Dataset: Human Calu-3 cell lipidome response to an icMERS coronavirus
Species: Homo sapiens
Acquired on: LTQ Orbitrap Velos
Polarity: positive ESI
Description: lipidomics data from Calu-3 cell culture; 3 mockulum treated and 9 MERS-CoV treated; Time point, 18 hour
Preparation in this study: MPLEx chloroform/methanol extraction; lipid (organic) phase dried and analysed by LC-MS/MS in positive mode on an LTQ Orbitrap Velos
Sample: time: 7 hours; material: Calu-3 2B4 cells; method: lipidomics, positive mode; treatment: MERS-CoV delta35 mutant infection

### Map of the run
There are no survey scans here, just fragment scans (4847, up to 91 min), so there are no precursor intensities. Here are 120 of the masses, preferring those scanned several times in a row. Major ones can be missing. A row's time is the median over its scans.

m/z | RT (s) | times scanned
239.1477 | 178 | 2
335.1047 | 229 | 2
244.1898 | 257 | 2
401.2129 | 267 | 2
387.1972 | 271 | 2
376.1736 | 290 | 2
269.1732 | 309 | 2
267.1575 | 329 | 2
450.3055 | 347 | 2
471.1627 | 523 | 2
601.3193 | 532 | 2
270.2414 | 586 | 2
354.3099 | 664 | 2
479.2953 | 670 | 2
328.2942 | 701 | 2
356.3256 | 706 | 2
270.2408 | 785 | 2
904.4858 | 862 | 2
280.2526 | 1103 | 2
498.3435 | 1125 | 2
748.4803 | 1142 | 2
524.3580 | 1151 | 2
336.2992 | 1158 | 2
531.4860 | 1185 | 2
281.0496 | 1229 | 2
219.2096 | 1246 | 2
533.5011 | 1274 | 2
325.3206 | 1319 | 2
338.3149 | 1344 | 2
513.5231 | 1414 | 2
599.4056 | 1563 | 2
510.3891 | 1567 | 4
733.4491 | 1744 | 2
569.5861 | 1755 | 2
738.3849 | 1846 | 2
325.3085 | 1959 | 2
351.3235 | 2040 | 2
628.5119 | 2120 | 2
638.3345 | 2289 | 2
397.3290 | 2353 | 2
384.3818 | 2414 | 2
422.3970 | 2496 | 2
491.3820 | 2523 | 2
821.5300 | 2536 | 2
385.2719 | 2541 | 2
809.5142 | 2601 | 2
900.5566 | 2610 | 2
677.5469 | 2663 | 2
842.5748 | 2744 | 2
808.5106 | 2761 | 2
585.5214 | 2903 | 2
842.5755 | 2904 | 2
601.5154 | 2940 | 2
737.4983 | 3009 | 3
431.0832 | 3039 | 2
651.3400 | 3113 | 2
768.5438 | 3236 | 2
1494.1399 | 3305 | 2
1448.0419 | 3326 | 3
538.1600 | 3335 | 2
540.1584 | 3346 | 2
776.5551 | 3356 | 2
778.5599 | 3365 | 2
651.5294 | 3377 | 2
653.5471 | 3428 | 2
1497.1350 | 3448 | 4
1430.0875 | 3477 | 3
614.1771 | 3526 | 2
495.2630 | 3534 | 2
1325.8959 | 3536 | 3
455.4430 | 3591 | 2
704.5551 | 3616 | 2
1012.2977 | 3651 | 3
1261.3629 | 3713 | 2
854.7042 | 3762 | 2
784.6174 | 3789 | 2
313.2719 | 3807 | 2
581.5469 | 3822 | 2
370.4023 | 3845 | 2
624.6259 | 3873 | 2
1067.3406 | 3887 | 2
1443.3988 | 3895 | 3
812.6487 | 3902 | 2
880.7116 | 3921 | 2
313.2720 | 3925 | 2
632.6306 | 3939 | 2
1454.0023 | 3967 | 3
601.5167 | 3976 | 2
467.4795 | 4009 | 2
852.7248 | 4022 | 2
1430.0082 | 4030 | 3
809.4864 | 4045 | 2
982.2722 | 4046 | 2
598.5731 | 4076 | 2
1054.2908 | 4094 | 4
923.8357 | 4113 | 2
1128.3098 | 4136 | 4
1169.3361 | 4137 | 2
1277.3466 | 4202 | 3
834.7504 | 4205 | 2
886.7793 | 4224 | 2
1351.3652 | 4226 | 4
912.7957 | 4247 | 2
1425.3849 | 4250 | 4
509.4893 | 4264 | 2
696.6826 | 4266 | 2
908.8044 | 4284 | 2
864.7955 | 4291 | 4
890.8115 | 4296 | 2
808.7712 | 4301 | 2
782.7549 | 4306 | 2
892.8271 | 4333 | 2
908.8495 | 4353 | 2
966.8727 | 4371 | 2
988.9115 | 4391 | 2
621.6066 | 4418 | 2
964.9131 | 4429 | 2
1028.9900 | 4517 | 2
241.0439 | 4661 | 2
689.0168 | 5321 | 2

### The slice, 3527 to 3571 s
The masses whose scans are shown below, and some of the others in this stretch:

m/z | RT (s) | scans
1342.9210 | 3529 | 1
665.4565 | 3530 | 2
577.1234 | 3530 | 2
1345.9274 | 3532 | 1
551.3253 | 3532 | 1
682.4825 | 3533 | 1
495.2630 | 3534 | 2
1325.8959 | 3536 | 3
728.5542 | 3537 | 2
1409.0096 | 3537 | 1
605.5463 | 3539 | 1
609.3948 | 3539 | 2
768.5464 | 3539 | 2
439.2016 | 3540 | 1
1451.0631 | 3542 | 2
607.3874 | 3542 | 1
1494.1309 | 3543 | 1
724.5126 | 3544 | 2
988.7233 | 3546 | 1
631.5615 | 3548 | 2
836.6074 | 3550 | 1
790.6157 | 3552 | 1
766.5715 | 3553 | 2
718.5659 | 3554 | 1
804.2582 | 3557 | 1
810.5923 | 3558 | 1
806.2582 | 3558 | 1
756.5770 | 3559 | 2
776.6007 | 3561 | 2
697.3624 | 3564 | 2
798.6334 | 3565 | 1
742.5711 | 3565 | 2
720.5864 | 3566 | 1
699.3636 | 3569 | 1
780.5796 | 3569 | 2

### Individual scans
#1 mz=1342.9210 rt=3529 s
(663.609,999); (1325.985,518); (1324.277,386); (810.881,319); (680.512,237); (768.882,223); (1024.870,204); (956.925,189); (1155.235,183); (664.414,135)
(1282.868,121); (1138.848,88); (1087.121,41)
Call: Tentative composition C84H130NO8P2+. This ion alone may not settle the call. Much of the strong signal is not assigned to this ion.

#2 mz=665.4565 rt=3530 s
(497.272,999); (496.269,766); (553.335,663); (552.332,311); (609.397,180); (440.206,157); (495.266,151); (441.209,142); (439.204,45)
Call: Tentative composition C42H64O4P+. The selected precursor is its M+2 isotope peak.

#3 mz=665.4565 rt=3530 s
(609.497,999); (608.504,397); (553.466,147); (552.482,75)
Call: Tentative composition C42H64O4P+. The selected precursor is its M+2 isotope peak.

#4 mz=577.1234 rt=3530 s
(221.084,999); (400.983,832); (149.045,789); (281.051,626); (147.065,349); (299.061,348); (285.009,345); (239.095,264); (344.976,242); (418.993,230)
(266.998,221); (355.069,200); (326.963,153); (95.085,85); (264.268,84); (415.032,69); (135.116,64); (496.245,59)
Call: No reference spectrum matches. No formula scored well. By mass alone: 147.065 C6H11O4+, 95.085 C7H11+.

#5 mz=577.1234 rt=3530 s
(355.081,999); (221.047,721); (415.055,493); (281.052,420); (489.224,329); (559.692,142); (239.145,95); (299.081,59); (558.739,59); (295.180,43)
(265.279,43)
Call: Reads as siloxane background ion. A better scan would help confirm this.

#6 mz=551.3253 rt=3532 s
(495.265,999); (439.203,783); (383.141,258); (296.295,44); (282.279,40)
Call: Tentatively bis(2,4-ditert-butylphenyl) phenyl phosphate, CC(C)(C)c1ccc(OP(=O)(Oc2ccccc2)Oc2ccc(C(C)(C)C)cc2C(C)(C)C)c(C(C)(C)C)c1 (C34H47O4P, [M+H]+).
Peaks:
- 383.141 = C22H24O4P+
- 439.203 = C26H32O4P+
- 495.265 = C30H40O4P+ loss of C4H8
Structure candidates for C34H47O4P [M+H]+, most likely first:
- bis(2,4-ditert-butylphenyl) phenyl phosphate, CC(C)(C)c1ccc(OP(=O)(Oc2ccccc2)Oc2ccc(C(C)(C)C)cc2C(C)(C)C)c(C(C)(C)C)c1: 0.55
- none of these: 0.45

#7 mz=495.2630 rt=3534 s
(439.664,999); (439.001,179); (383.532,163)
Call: Ion formula C30H40O4P+; adduct and structure open. A better scan would help confirm this. Much of the strong signal is not assigned to this ion.

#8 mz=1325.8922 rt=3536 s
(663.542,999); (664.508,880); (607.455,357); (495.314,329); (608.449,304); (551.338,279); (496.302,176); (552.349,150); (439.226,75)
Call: Tentative composition C84H127O8P2+. This ion alone may not settle the call. Much of the strong signal is not assigned to this ion.

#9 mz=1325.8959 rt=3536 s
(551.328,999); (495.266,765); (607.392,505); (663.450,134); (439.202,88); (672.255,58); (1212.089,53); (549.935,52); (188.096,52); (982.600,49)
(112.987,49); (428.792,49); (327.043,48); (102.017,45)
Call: Tentative composition C84H127O8P2+. This ion alone may not settle the call. Much of the strong signal is not assigned to this ion.

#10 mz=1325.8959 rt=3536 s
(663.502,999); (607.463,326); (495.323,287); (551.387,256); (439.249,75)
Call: Tentative composition C84H127O8P2+. This ion alone may not settle the call. Much of the strong signal is not assigned to this ion.

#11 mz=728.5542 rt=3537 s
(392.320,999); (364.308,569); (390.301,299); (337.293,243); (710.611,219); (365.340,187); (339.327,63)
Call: Tentative composition C41H79NO7P+.
Peaks:
- 365.340 = C24H45O2+
- 390.301 = C24H40NO3+

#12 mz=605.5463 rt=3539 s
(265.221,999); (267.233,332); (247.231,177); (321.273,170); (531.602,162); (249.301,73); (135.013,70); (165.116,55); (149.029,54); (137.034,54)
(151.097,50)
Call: Ion formula C39H73O4+; adduct and structure open. A better scan would help confirm this.

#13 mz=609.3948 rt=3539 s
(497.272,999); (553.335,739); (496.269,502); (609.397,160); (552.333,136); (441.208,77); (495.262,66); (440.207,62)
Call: Tentative composition C38H56O4P+. The selected precursor is its M+2 isotope peak.

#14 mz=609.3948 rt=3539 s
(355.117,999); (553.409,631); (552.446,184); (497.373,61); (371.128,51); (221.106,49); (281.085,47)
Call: Tentative composition C38H56O4P+. The selected precursor is its M+2 isotope peak.

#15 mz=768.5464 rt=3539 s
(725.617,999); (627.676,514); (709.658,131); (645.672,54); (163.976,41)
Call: Ion formula C41H80NNaO8P+; adduct and structure open. A better scan would help confirm this. Much of the strong signal is not assigned to this ion.

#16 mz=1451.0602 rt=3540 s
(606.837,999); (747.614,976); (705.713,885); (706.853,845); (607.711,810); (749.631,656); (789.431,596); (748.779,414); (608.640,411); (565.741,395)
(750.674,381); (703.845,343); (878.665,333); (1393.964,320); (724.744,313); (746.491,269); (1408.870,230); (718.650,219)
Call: Tentative composition C79H154NO17P2+. Much of the strong signal is not assigned to this ion.

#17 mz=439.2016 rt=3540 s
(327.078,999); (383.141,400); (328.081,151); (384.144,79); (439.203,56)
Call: C26H32O4P+; most likely C26H31O4P as [M+H]+. No structure assigned.
Peaks:
- 327.078 = C18H16O4P+
- 383.141 = C22H24O4P+ loss of C4H8
- 439.203 = C26H32O4P+ precursor

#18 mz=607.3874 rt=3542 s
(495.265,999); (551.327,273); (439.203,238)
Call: C38H56O4P+; most likely C38H55O4P as [M+H]+. No structure assigned. Class: Organic phosphoric acids and derivatives.
Peaks:
- 439.203 = C26H32O4P+
- 495.265 = C30H40O4P+
- 551.327 = C34H48O4P+ loss of C4H8
Structure candidates for C38H55O4P [M+H]+, most likely first:
- CC(C)(C)c1ccc(OP(=O)(Oc2ccc(C(C)(C)C)cc2C(C)(C)C)Oc2ccc(C(C)(C)C)cc2C(C)(C)C)cc1 (in silico): 0.16
- (2-tert-butylphenyl) bis(2,4-ditert-butylphenyl) phosphate, CC(C)(C)c1ccc(OP(=O)(Oc2ccccc2C(C)(C)C)Oc2ccc(C(C)(C)C)cc2C(C)(C)C)c(C(C)(C)C)c1: 0.04
- none of these: 0.80

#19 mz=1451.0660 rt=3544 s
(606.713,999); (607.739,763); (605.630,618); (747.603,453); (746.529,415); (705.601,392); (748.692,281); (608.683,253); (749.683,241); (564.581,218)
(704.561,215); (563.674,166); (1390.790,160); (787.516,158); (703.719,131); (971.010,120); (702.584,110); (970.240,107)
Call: Tentative composition C79H154NO17P2+. A better scan would help confirm this. Much of the strong signal is not assigned to this ion.

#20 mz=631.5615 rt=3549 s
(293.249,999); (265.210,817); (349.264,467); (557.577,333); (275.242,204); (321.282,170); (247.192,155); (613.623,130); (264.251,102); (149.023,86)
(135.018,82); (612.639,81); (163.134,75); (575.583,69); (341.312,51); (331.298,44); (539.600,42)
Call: Tentative composition C41H75O4+. A better scan would help confirm this.

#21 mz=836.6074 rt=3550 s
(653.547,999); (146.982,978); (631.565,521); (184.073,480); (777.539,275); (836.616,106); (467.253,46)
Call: C46H88NNaO8P+; most likely C46H88NO8P as [M+Na]+. No structure assigned. Class: Glycerophospholipids. A better scan would help confirm this.
Peaks:
- 146.982 = C2H5NaO4P+
- 467.253 = C23H41NaO6P+
- 777.539 = C43H79NaO8P+ loss of C3H9N
- 836.616 = C46H88NNaO8P+ precursor

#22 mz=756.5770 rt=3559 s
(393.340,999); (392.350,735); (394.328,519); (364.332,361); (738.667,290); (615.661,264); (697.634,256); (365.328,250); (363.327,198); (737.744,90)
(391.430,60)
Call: Tentative composition C43H81NO7P+. The selected precursor is its M+2 isotope peak.

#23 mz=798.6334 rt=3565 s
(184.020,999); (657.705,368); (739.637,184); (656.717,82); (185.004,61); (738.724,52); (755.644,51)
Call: Tentative composition C46H89NO7P+. A better scan would help confirm this. Much of the strong signal is not assigned to this ion.

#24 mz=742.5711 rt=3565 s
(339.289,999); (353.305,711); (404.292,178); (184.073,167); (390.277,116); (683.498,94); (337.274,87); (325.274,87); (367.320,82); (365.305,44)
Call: Tentative composition C42H81NO7P+.
Peaks:
- 184.073 = C5H15NO4P+
- 325.274 = C20H37O3+
- 337.274 = C21H37O3+
- 339.289 = C21H39O3+
- 353.305 = C22H41O3+
- 365.305 = C23H41O3+
- 367.320 = C23H43O3+
- 390.277 = C20H41NO4P+
- 404.292 = C21H43NO4P+
- 683.498 = C39H72O7P+ loss of C3H9N

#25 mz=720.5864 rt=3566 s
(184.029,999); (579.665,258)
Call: Tentative composition C40H83NO7P+. A better scan would help confirm this.

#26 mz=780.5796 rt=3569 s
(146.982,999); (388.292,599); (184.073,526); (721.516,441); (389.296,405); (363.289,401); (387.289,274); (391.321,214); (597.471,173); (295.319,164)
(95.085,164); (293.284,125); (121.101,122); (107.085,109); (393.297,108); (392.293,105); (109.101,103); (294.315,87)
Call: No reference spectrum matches. No formula scored well. By mass alone: 121.101 C9H13+, 109.101 C8H13+, 107.085 C8H11+, 95.085 C7H11+.

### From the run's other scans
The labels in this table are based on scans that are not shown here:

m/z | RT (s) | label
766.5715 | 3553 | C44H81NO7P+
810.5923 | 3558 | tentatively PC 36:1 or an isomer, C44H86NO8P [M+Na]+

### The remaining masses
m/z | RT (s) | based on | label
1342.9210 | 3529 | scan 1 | tentatively C84H130NO8P2+ (the spectrum may be mixed)
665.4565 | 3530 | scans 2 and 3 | perhaps an isotope peak of C42H64O4P+
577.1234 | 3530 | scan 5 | probably a siloxane background ion
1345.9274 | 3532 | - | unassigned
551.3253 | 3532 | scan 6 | tentatively bis(2,4-ditert-butylphenyl) phenyl phosphate, C34H47O4P [M+H]+, usually a lab contaminant
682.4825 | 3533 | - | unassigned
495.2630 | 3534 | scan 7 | probably C30H40O4P+ (the spectrum may be mixed)
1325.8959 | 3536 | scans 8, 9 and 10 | tentatively C84H127O8P2+ (the spectrum may be mixed)
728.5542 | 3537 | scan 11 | tentatively C41H79NO7P+
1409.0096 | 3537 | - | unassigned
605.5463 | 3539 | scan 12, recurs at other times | probably C39H73O4+ (perhaps background, or a peak's tail)
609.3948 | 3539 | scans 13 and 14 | perhaps an isotope peak of C38H56O4P+
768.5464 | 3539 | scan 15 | probably C41H80NNaO8P+ (the spectrum may be mixed)
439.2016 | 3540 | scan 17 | probably C26H31O4P [M+H]+
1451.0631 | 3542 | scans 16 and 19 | tentatively C79H154NO17P2+ (the spectrum may be mixed)
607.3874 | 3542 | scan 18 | probably C38H55O4P [M+H]+
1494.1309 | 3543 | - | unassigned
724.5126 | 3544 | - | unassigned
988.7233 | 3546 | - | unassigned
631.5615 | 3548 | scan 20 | tentatively C41H75O4+
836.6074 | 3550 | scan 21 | probably C46H88NO8P [M+Na]+
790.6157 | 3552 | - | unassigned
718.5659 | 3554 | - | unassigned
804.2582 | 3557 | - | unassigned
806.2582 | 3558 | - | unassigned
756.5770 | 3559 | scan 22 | perhaps an isotope peak of C43H81NO7P+
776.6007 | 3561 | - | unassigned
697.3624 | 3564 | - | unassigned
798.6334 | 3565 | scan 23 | tentatively C46H89NO7P+ (the spectrum may be mixed)
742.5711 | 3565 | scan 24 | tentatively C42H81NO7P+
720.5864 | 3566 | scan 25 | tentatively C40H83NO7P+
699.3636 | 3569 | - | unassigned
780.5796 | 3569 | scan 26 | unassigned